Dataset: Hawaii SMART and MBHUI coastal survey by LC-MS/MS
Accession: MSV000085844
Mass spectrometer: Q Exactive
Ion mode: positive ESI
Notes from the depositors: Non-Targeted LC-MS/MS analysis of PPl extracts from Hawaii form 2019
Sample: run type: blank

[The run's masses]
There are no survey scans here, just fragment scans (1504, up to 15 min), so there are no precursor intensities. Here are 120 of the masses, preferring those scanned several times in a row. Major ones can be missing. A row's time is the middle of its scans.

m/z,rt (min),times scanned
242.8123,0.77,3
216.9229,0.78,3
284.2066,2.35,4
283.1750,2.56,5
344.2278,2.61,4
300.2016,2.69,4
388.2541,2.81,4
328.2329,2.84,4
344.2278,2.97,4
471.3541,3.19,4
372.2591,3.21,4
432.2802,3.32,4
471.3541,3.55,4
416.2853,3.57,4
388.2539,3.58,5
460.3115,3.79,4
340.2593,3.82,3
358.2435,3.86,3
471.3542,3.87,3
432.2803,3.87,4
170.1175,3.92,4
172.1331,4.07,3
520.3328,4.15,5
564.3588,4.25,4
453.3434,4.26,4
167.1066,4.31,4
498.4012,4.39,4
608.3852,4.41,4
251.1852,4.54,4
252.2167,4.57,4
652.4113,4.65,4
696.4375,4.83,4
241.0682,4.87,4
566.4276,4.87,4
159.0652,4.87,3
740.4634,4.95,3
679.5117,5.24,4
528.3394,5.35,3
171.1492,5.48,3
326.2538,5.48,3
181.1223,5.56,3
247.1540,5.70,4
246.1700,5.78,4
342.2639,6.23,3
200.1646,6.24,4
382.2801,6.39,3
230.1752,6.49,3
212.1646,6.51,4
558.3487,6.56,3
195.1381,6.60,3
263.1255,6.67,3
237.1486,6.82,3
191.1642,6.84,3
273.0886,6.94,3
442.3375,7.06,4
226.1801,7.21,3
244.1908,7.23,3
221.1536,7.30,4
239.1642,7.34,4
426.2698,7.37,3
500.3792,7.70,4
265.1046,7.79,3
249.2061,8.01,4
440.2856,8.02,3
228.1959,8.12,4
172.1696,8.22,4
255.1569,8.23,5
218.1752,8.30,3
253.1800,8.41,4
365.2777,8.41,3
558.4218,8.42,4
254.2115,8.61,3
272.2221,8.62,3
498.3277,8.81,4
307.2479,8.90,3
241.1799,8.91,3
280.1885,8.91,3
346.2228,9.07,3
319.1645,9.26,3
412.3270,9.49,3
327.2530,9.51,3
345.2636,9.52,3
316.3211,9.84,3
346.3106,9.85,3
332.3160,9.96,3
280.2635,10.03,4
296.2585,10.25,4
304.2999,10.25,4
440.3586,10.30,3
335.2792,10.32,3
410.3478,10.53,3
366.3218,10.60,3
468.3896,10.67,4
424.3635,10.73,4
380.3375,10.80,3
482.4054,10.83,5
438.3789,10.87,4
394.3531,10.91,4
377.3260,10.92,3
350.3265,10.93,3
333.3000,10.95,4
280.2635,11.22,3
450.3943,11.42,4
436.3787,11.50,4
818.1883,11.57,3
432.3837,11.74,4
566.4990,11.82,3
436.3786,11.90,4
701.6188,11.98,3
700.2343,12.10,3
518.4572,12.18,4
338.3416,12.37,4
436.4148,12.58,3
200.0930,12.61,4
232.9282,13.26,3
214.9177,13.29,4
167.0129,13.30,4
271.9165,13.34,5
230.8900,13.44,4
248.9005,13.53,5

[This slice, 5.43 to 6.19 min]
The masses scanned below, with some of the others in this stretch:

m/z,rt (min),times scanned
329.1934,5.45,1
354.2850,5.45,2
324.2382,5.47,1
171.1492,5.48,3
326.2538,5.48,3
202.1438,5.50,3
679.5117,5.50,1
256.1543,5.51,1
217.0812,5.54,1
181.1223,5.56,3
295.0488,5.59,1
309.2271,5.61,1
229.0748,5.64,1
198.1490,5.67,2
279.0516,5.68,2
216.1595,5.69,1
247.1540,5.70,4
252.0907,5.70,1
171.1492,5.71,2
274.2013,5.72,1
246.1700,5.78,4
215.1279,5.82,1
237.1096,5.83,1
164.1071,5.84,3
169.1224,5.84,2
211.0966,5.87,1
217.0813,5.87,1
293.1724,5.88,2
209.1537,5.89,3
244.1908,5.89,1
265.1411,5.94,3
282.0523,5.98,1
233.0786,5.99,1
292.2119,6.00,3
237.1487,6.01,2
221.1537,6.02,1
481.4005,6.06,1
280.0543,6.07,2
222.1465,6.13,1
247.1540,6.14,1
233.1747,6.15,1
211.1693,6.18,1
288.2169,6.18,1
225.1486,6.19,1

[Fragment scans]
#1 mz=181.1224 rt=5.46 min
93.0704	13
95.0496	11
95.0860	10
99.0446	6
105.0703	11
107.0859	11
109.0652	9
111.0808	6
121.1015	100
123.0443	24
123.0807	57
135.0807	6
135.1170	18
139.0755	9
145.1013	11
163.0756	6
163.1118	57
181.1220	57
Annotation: Ion formula C11H17O2+; adduct and structure open. (p = 1.00).
Peaks: m/z 181.1220 C11H17O2+ (precursor) | m/z 163.1118 C11H15O+ loss of H2O | m/z 145.1013 C11H13+ loss of 2 H2O | m/z 139.0755 C8H11O2+ loss of C3H6 | m/z 135.1170 C10H15+ loss of CH2O2 | m/z 135.0807 C9H11O+ loss of C2H6O | m/z 123.0807 C8H11O+ loss of C3H6O | m/z 123.0443 C7H7O2+ loss of C4H10 | m/z 121.1015 C9H13+ loss of C2H4O2 | m/z 111.0808 C7H11O+ loss of C4H6O | m/z 109.0652 C7H9O+ loss of C4H8O | m/z 107.0859 C8H11+ loss of C3H6O2 | m/z 105.0703 C8H9+ loss of C3H8O2 | m/z 99.0446 C5H7O2+ loss of C6H10 | m/z 95.0860 C7H11+ loss of C4H6O2 | m/z 95.0496 C6H7O+ loss of C5H10O | m/z 93.0704 C7H9+ loss of C4H8O2

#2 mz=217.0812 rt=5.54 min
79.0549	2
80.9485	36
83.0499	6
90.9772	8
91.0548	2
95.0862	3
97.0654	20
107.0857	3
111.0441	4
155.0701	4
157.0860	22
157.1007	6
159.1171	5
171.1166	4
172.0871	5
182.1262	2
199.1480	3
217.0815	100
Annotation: Low-mass fragments fit 111.0441 C6H7O2+, 91.0548 C7H7+, 83.0499 C5H7O+, 79.0549 C6H7+. No confident formula. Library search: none.

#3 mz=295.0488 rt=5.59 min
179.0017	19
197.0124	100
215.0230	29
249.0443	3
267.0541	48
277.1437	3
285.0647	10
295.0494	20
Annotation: Reads as metal adduct ion. (p = 0.83)

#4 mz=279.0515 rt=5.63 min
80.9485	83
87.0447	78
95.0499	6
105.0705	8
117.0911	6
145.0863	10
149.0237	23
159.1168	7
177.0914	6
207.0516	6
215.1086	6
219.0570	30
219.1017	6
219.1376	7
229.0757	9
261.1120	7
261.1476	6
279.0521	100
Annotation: Low-mass fragments fit 117.0911 C6H13O2+, 105.0705 C8H9+, 95.0499 C6H7O+. No confident formula. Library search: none.

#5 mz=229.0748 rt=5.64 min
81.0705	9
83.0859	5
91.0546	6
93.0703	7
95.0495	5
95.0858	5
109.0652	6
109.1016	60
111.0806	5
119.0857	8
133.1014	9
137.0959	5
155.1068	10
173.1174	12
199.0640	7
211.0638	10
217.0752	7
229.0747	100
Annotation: Ion formula probably C10H14ClN2O2+. (p = 0.69).
Peaks: m/z 229.0747 C10H14ClN2O2+ (precursor) | m/z 211.0638 C10H12ClN2O+ loss of H2O | m/z 199.0640 C9H12ClN2O+ loss of CH2O | m/z 137.0959 C9H13O+ loss of CHClN2O | m/z 133.1014 C10H13+ loss of HClN2O2 | m/z 119.0857 C9H11+ loss of CH3ClN2O2 | m/z 111.0806 C7H11O+ loss of C3H3ClN2O | m/z 109.1016 C8H13+ loss of C2HClN2O2 | m/z 109.0652 C7H9O+ loss of C3H5ClN2O | m/z 95.0858 C7H11+ loss of C3H3ClN2O2 | m/z 95.0495 C6H7O+ loss of C4H7ClN2O | m/z 93.0703 C7H9+ loss of C3H5ClN2O2 | m/z 91.0546 C7H7+ loss of C3H7ClN2O2 | m/z 83.0859 C6H11+ loss of C4H3ClN2O2 | m/z 81.0705 C6H9+ loss of C4H5ClN2O2

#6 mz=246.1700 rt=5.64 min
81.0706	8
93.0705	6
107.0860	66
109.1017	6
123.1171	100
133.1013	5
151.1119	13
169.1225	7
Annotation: Ion formula C12H24NO4+; adduct and structure open. (p = 1.00). Likely class: Prenol lipids.
Peaks: m/z 169.1225 C10H17O2+ loss of C2H7NO2 | m/z 151.1119 C10H15O+ | m/z 133.1013 C10H13+ | m/z 123.1171 C9H15+ loss of C3H9NO4 | m/z 109.1017 C8H13+ loss of C4H11NO4 | m/z 107.0860 C8H11+ | m/z 93.0705 C7H9+ | m/z 81.0706 C6H9+ loss of C6H15NO4

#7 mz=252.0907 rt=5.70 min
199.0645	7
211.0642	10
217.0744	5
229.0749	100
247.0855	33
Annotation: Reads as metal adduct ion. (p = 0.65)

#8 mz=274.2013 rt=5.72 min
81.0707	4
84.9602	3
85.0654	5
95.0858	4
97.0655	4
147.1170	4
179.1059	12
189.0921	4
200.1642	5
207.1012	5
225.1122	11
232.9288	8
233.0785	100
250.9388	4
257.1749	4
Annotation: Ion formula probably C14H28NO4+. This ion alone may not settle the call. Some main peaks are unassigned, so the spectrum may be mixed.

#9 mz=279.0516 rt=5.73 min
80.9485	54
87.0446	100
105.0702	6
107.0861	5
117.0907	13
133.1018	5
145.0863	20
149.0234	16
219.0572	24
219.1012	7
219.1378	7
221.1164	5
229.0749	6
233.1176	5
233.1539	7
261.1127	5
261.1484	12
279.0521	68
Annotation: Low-mass fragments fit 149.0234 C8H5O3+, 107.0861 C8H11+, 105.0702 C8H9+, 87.0446 C4H7O2+. No confident formula. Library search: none.

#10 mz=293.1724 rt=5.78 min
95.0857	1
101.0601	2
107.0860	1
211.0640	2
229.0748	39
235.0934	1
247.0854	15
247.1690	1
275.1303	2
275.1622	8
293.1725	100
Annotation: Ion formula probably C15H26NaO4+. A better scan would help confirm this.

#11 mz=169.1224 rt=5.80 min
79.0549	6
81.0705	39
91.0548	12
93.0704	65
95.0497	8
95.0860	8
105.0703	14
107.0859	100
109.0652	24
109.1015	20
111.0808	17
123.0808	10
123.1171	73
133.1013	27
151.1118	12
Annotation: Ion C10H17O2+, likely [M+H]+ of C10H16O2; structure open. (p = 0.95).
Peaks: m/z 151.1118 C10H15O+ loss of H2O | m/z 133.1013 C10H13+ loss of 2 H2O | m/z 123.1171 C9H15+ loss of CH2O2 | m/z 123.0808 C8H11O+ loss of C2H6O | m/z 111.0808 C7H11O+ loss of C3H6O | m/z 109.1015 C8H13+ loss of C2H4O2 | m/z 109.0652 C7H9O+ loss of C3H8O | m/z 107.0859 C8H11+ loss of C2H6O2 | m/z 105.0703 C8H9+ | m/z 95.0860 C7H11+ loss of C3H6O2 | m/z 95.0497 C6H7O+ loss of C4H10O | m/z 93.0704 C7H9+ loss of C3H8O2 | m/z 91.0548 C7H7+ | m/z 81.0705 C6H9+ loss of C4H8O2 | m/z 79.0549 C6H7+ loss of C4H10O2

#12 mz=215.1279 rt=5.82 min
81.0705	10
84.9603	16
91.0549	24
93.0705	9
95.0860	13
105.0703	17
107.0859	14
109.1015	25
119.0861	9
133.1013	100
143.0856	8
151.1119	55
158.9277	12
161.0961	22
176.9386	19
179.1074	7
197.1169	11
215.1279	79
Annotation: Tentatively the lipid FA 11:2;O2 (C11H18O4, [M+H]+). (p = 0.60).
Peaks: m/z 215.1279 C11H19O4+ (precursor) | m/z 179.1074 C11H15O2+ loss of 2 H2O | m/z 161.0961 C11H13O+ loss of 3 H2O | m/z 151.1119 C10H15O+ loss of CH2O2 + H2O | m/z 143.0856 C11H11+ | m/z 133.1013 C10H13+ | m/z 119.0861 C9H11+ | m/z 109.1015 C8H13+ loss of C3H6O4 | m/z 107.0859 C8H11+ loss of C3H8O4 | m/z 105.0703 C8H9+ | m/z 95.0860 C7H11+ loss of C4H8O4 | m/z 93.0705 C7H9+ loss of C4H10O4 | m/z 91.0549 C7H7+ | m/z 81.0705 C6H9+ loss of C5H10O4

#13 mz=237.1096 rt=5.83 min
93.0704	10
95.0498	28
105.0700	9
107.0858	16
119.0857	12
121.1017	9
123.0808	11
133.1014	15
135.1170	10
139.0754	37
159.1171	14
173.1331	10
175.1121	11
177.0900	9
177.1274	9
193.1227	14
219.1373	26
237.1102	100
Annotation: Appears at about the same time as scan 12, and the two masses fit one molecule, C11H18O4, as [M+H]+ there and [M+Na]+ here. Tentatively the lipid FA 11:2;O2 (C11H18O4, [M+Na]+). This ion alone may not settle the call. (p = 0.57).
Peaks: m/z 237.1102 C11H18NaO4+ (precursor) | m/z 177.0900 C9H14NaO2+ loss of C2H4O2 | m/z 139.0754 C8H11O2+ loss of C3H7NaO2 | m/z 135.1170 C10H15+ loss of CH3NaO4 | m/z 133.1014 C10H13+ | m/z 123.0808 C8H11O+ loss of C3H7NaO3 | m/z 121.1017 C9H13+ loss of C2H5NaO4 | m/z 119.0857 C9H11+ | m/z 107.0858 C8H11+ loss of C3H7NaO4 | m/z 105.0700 C8H9+ | m/z 95.0498 C6H7O+ loss of C5H11NaO3 | m/z 93.0704 C7H9+ loss of C4H9NaO4

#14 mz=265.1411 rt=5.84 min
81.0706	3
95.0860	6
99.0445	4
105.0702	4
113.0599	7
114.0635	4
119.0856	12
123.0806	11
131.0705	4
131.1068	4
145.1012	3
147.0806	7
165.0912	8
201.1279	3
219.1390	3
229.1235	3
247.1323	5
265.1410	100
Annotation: Precursor loses H2O to 247.1323. Low-mass fragments fit 131.1068 C7H15O2+, 131.0705 C6H11O3+, 123.0806 C8H11O+, 113.0599 C6H9O2+, 99.0445 C5H7O2+, 95.0860 C7H11+, 81.0706 C6H9+. Tentative formulas, best first: C13H22NaO4+ 0.21. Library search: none. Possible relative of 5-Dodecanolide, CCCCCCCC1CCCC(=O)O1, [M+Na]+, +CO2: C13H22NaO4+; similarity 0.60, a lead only.

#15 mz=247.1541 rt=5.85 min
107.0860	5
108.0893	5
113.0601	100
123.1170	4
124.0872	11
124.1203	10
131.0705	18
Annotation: Ion C12H23O5+, likely [M+H]+ of C12H22O5; structure open. (p = 0.83).
Peaks: m/z 131.0705 C6H11O3+ loss of C6H12O2 | m/z 113.0601 C6H9O2+ loss of C6H14O3 | m/z 107.0860 C8H11+

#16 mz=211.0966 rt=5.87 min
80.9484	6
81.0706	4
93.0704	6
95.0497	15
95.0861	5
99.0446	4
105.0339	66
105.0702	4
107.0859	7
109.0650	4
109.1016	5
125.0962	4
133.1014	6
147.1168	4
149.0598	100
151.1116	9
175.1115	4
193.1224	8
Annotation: Tentatively 2-(2-Hydroxyethoxy)ethyl benzoate, O=C(OCCOCCO)c1ccccc1 (C11H14O4, [M+H]+). (p = 0.56). Likely class: Benzene and substituted derivatives.
Chance of each structure for C11H14O4 [M+H]+: 2-(2-Hydroxyethoxy)ethyl benzoate, O=C(OCCOCCO)c1ccccc1: 56% | other: 44%
Peaks: m/z 149.0598 C9H9O2+ loss of C2H6O2 | m/z 133.1014 C10H13+ loss of CH2O4 | m/z 125.0962 C8H13O+ loss of C3H2O3 | m/z 109.1016 C8H13+ loss of C3H2O4 | m/z 109.0650 C7H9O+ loss of C4H6O3 | m/z 107.0859 C8H11+ loss of C3H4O4 | m/z 105.0339 C7H5O+ loss of C4H10O3 | m/z 99.0446 C5H7O2+ loss of C6H8O2 | m/z 95.0861 C7H11+ loss of C4H4O4 | m/z 95.0497 C6H7O+ loss of C5H8O3 | m/z 93.0704 C7H9+ loss of C4H6O4

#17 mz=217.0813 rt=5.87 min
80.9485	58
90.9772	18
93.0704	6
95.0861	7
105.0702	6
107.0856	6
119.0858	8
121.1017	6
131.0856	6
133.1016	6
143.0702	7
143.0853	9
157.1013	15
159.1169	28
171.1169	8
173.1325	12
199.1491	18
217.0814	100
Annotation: Low-mass fragments fit 157.1013 C12H13+, 131.0856 C10H11+, 105.0702 C8H9+. No confident formula. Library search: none.

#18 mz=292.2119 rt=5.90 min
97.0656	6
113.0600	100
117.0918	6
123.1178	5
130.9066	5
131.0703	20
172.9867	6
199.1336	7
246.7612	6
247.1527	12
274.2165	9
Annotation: Ion C14H30NO5+, likely [M+NH4]+ of C14H26O5; structure open. (p = 0.93).
Peaks: m/z 199.1336 C11H19O3+ | m/z 131.0703 C6H11O3+ loss of C8H19NO2 | m/z 123.1178 C9H15+ | m/z 117.0918 C6H13O2+ loss of C8H17NO3 | m/z 113.0600 C6H9O2+ | m/z 97.0656 C6H9O+

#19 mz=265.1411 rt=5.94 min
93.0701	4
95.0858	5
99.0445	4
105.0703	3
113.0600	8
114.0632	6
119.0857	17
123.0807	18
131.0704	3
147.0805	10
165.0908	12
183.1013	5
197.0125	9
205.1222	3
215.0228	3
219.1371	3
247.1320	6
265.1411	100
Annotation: Ion formula probably C13H22NaO4+. The call may need more than this one scan. (p = 0.54).
Peaks: m/z 265.1411 C13H22NaO4+ (precursor) | m/z 247.1320 C13H20NaO3+ loss of H2O | m/z 219.1371 C12H20NaO2+ loss of CH2O2 | m/z 205.1222 C13H17O2+ | m/z 183.1013 C10H15O3+ loss of C3H7NaO | m/z 165.0908 C10H13O2+ | m/z 147.0805 C10H11O+ | m/z 131.0704 C6H11O3+ loss of C7H11NaO | m/z 123.0807 C8H11O+ loss of C5H11NaO3 | m/z 119.0857 C9H11+ | m/z 113.0600 C6H9O2+ loss of C7H13NaO2 | m/z 105.0703 C8H9+ | m/z 99.0445 C5H7O2+ loss of C8H15NaO2 | m/z 95.0858 C7H11+ loss of C6H11NaO4 | m/z 93.0701 C7H9+ loss of C6H13NaO4

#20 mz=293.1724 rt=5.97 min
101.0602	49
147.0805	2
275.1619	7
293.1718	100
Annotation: Ion formula probably C15H26NaO4+. (p = 0.67).
Peaks: m/z 293.1718 C15H26NaO4+ (precursor) | m/z 275.1619 C15H24NaO3+ loss of H2O | m/z 101.0602 C5H9O2+ loss of C10H17NaO2

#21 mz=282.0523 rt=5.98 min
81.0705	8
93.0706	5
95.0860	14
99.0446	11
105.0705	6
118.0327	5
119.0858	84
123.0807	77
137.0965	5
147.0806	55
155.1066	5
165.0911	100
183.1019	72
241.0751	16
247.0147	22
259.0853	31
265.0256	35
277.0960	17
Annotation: Precursor loses NH3 to 265.0256. Tentative formulas, best first: C12H13NO5P+ 0.83; C13H13ClNO4+ 0.15. Assuming C12H13NO5P+: fragment formulas: 165.0911 C10H13O2+, 147.0806 C10H11O+, 137.0965 C9H13O+, 123.0807 C8H11O+, 119.0858 C9H11+, 105.0705 C8H9+, 99.0446 C5H7O2+, 93.0706 C7H9+, 81.0705 C6H9+. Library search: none.

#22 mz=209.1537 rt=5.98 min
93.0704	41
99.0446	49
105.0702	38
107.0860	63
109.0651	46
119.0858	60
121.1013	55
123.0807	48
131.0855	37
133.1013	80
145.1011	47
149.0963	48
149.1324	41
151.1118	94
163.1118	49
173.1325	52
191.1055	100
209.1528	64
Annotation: Ion formula C13H21O2+; adduct and structure open. (p = 1.00).
Peaks: m/z 209.1528 C13H21O2+ (precursor) | m/z 173.1325 C13H17+ loss of 2 H2O | m/z 163.1118 C11H15O+ loss of C2H6O | m/z 151.1118 C10H15O+ loss of C3H6O | m/z 149.1324 C11H17+ loss of C2H4O2 | m/z 149.0963 C10H13O+ loss of C3H8O | m/z 145.1011 C11H13+ | m/z 133.1013 C10H13+ loss of C3H8O2 | m/z 131.0855 C10H11+ | m/z 123.0807 C8H11O+ loss of C5H10O | m/z 121.1013 C9H13+ loss of C4H8O2 | m/z 119.0858 C9H11+ loss of C4H10O2 | m/z 109.0651 C7H9O+ loss of C6H12O | m/z 107.0860 C8H11+ loss of C5H10O2 | m/z 105.0702 C8H9+ loss of C5H12O2 | m/z 99.0446 C5H7O2+ loss of C8H14 | m/z 93.0704 C7H9+ loss of C6H12O2

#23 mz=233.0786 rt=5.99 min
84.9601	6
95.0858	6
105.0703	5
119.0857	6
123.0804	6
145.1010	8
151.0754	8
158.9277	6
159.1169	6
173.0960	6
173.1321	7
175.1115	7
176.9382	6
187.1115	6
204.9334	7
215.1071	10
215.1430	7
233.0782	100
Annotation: Ion formula probably C11H14NaO4+. A better scan would help confirm this.

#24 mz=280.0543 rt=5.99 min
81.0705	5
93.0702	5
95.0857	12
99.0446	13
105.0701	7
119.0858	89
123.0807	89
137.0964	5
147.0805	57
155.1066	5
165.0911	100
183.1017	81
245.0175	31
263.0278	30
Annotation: Ion C10H19BrNO3+, likely [M+NH4]+ of C10H15BrO3; structure open. (p = 0.91).
Peaks: m/z 263.0278 C10H16BrO3+ loss of NH3 | m/z 245.0175 C10H14BrO2+ loss of H2O + NH3 | m/z 155.1066 C9H15O2+ loss of CH4BrNO | m/z 147.0805 C10H11O+ | m/z 137.0964 C9H13O+ | m/z 123.0807 C8H11O+ | m/z 119.0858 C9H11+ | m/z 105.0701 C8H9+ | m/z 99.0446 C5H7O2+ loss of C5H12BrNO | m/z 95.0857 C7H11+ loss of C3H8BrNO3 | m/z 93.0702 C7H9+ | m/z 81.0705 C6H9+ loss of C4H10BrNO3

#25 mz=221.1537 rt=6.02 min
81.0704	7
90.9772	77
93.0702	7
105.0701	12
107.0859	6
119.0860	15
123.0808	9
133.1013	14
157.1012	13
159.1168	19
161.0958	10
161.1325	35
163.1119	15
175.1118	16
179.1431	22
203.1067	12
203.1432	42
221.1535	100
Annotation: Ion formula C14H21O2+; adduct and structure open. (p = 1.00).
Peaks: m/z 221.1535 C14H21O2+ (precursor) | m/z 203.1432 C14H19O+ loss of H2O | m/z 179.1431 C12H19O+ loss of C2H2O | m/z 175.1118 C12H15O+ loss of C2H6O | m/z 163.1119 C11H15O+ loss of C3H6O | m/z 161.1325 C12H17+ loss of C2H4O2 | m/z 161.0958 C11H13O+ loss of C3H8O | m/z 159.1168 C12H15+ loss of C2H6O2 | m/z 157.1012 C12H13+ | m/z 133.1013 C10H13+ loss of C4H8O2 | m/z 123.0808 C8H11O+ loss of C6H10O | m/z 119.0860 C9H11+ loss of C5H10O2 | m/z 107.0859 C8H11+ loss of C6H10O2 | m/z 105.0701 C8H9+ loss of C6H12O2 | m/z 93.0702 C7H9+ loss of C7H12O2 | m/z 81.0704 C6H9+ loss of C8H12O2

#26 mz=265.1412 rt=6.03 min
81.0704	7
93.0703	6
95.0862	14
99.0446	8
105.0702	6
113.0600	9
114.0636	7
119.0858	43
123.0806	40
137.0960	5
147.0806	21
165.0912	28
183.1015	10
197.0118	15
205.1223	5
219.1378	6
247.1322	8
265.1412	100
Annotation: Ion formula probably C13H22NaO4+. (p = 0.55).
Peaks: m/z 265.1412 C13H22NaO4+ (precursor) | m/z 247.1322 C13H20NaO3+ loss of H2O | m/z 205.1223 C13H17O2+ | m/z 183.1015 C10H15O3+ loss of C3H7NaO | m/z 165.0912 C10H13O2+ | m/z 147.0806 C10H11O+ | m/z 137.0960 C9H13O+ loss of C4H9NaO3 | m/z 123.0806 C8H11O+ loss of C5H11NaO3 | m/z 119.0858 C9H11+ | m/z 113.0600 C6H9O2+ loss of C7H13NaO2 | m/z 105.0702 C8H9+ | m/z 99.0446 C5H7O2+ loss of C8H15NaO2 | m/z 95.0862 C7H11+ loss of C6H11NaO4 | m/z 93.0703 C7H9+ loss of C6H13NaO4 | m/z 81.0704 C6H9+ loss of C7H13NaO4

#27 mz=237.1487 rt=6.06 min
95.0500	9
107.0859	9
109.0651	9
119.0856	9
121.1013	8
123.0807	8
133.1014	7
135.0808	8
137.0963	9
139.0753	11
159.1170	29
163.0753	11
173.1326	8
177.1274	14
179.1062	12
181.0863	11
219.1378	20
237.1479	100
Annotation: Ion C14H21O3+, likely [M+H]+ of C14H20O3; structure open. (p = 0.84).
Chance of each structure for C14H20O3 [M+H]+: CC(=O)C=C(C)C12OOC(C=C1C)CC2(C)C: 39% | CC(=O)C=C(C)C12OC1(C)C1OC1CC2(C)C: 7% | CC(=O)C=CC12OC1(C)C1(CCC2(C)C)CO1: 5% | other: 49%
Peaks: m/z 237.1479 C14H21O3+ (precursor) | m/z 219.1378 C14H19O2+ loss of H2O | m/z 181.0863 C10H13O3+ loss of C4H8 | m/z 177.1274 C12H17O+ loss of C2H4O2 | m/z 173.1326 C13H17+ loss of CH2O2 + H2O | m/z 163.0753 C10H11O2+ loss of C4H10O | m/z 159.1170 C12H15+ loss of C2H6O3 | m/z 139.0753 C8H11O2+ loss of C6H10O | m/z 137.0963 C9H13O+ loss of C5H8O2 | m/z 135.0808 C9H11O+ loss of C5H10O2 | m/z 133.1014 C10H13+ loss of C4H8O3 | m/z 123.0807 C8H11O+ loss of C6H10O2 | m/z 121.1013 C9H13+ loss of C5H8O3 | m/z 119.0856 C9H11+ loss of C5H10O3 | m/z 109.0651 C7H9O+ loss of C7H12O2 | m/z 107.0859 C8H11+ loss of C6H10O3 | m/z 95.0500 C6H7O+ loss of C8H14O2

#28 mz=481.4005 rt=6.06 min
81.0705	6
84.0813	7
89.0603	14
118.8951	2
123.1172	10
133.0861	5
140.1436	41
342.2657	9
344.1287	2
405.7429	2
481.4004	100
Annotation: Likely Bis(2,2,6,6-tetramethyl-4-piperidyl)sebacate, CC1(C)CC(OC(=O)CCCCCCCCC(=O)OC2CC(C)(C)NC(C)(C)C2)CC(C)(C)N1 (C28H52N2O4, [M+H]+). (p = 0.79). Likely class: Fatty Acyls.
Chance of each structure for C28H52N2O4 [M+H]+: Bis(2,2,6,6-tetramethyl-4-piperidyl)sebacate, CC1(C)CC(OC(=O)CCCCCCCCC(=O)OC2CC(C)(C)NC(C)(C)C2)CC(C)(C)N1: 79% | other: 21%
Peaks: m/z 481.4004 C28H53N2O4+ (precursor) | m/z 342.2657 C19H36NO4+ loss of C9H17N | m/z 140.1436 C9H18N+ | m/z 123.1172 C9H15+ | m/z 84.0813 C5H10N+ tetrahydropyridinium (piperidine type) | m/z 81.0705 C6H9+

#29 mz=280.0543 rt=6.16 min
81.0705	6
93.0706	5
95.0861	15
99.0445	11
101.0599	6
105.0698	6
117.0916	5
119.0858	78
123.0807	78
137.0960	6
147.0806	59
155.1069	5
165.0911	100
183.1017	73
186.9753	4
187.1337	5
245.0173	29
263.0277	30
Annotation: Ion C10H19BrNO3+, likely [M+NH4]+ of C10H15BrO3; structure open. (p = 0.91).
Peaks: m/z 263.0277 C10H16BrO3+ loss of NH3 | m/z 245.0173 C10H14BrO2+ loss of H2O + NH3 | m/z 187.1337 C10H19O3+ loss of BrN | m/z 186.9753 C7H8BrO+ | m/z 155.1069 C9H15O2+ loss of CH4BrNO | m/z 147.0806 C10H11O+ | m/z 137.0960 C9H13O+ | m/z 123.0807 C8H11O+ | m/z 119.0858 C9H11+ | m/z 117.0916 C6H13O2+ loss of C4H6BrNO | m/z 105.0698 C8H9+ | m/z 101.0599 C5H9O2+ loss of C5H10BrNO | m/z 99.0445 C5H7O2+ loss of C5H12BrNO | m/z 95.0861 C7H11+ loss of C3H8BrNO3 | m/z 93.0706 C7H9+ | m/z 81.0705 C6H9+ loss of C4H10BrNO3

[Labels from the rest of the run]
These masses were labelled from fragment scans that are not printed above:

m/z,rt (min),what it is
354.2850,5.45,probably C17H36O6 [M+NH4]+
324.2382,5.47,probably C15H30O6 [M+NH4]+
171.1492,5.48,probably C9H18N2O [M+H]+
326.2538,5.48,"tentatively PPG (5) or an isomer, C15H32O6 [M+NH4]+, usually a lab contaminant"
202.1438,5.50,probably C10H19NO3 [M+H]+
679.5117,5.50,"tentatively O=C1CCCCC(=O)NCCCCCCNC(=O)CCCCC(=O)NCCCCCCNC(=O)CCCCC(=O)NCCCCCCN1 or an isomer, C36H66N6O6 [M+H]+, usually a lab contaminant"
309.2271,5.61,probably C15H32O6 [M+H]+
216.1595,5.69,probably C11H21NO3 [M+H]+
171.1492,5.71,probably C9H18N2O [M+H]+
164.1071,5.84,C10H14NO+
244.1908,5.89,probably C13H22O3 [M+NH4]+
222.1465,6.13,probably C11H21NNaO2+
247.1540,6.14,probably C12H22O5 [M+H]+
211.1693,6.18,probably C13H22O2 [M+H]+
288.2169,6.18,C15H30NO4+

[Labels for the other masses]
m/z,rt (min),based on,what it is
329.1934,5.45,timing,probably [M+Na]+ of the molecule that gives 324.2382 (C15H30O6)
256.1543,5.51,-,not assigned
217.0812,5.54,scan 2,not assigned
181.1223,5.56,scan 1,C11H17O2+
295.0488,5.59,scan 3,probably a metal adduct ion
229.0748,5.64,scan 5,tentatively C10H14ClN2O2+
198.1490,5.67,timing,probably [M+H-H2O]+ of the molecule that gives 216.1595 (C11H21NO3)
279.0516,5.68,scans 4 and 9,not assigned
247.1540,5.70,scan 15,probably C12H22O5 [M+H]+
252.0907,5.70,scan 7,probably a metal adduct ion
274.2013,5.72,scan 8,tentatively C14H28NO4+ (the spectrum may be mixed)
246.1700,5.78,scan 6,C12H24NO4+
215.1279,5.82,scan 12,"tentatively FA 11:2;O2, C11H18O4 [M+H]+"
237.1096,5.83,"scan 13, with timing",probably [M+Na]+ of the molecule that gives 215.1279 (tentatively FA 11:2;O2)
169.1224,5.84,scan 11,probably C10H16O2 [M+H]+
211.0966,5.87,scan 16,"tentatively 2-(2-Hydroxyethoxy)ethyl benzoate, C11H14O4 [M+H]+, usually a lab contaminant"
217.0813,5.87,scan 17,not assigned
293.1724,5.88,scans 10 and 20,tentatively C15H26NaO4+
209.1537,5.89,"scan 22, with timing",probably [M+H-H2O]+ of the molecule that gives 244.1908 (C13H22O3)
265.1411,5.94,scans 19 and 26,tentatively C13H22NaO4+
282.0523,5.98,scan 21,not assigned
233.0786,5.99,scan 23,tentatively C11H14NaO4+
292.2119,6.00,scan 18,probably C14H26O5 [M+NH4]+
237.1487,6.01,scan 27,probably C14H20O3 [M+H]+
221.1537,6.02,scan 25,C14H21O2+
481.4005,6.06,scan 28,"likely Bis(2,2,6,6-tetramethyl-4-piperidyl)sebacate, C28H52N2O4 [M+H]+, usually a lab contaminant"
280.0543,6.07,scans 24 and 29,probably C10H15BrO3 [M+NH4]+
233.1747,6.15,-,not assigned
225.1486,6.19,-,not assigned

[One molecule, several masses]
- At 5.47 min, 2 masses probably come from one molecule, C15H30O6: 324.2382 [M+NH4]+ and 329.1934 [M+Na]+.
- At 5.69 min, 2 masses probably come from one molecule, C11H21NO3: 216.1595 [M+H]+ and 198.1490 [M+H-H2O]+.
- At 5.82 min, 2 masses probably come from one molecule, tentatively FA 11:2;O2 (C11H18O4): 215.1279 [M+H]+ and 237.1096 [M+Na]+.
- At 5.89 min, 2 masses probably come from one molecule, C13H22O3: 244.1908 [M+NH4]+ and 209.1537 [M+H-H2O]+.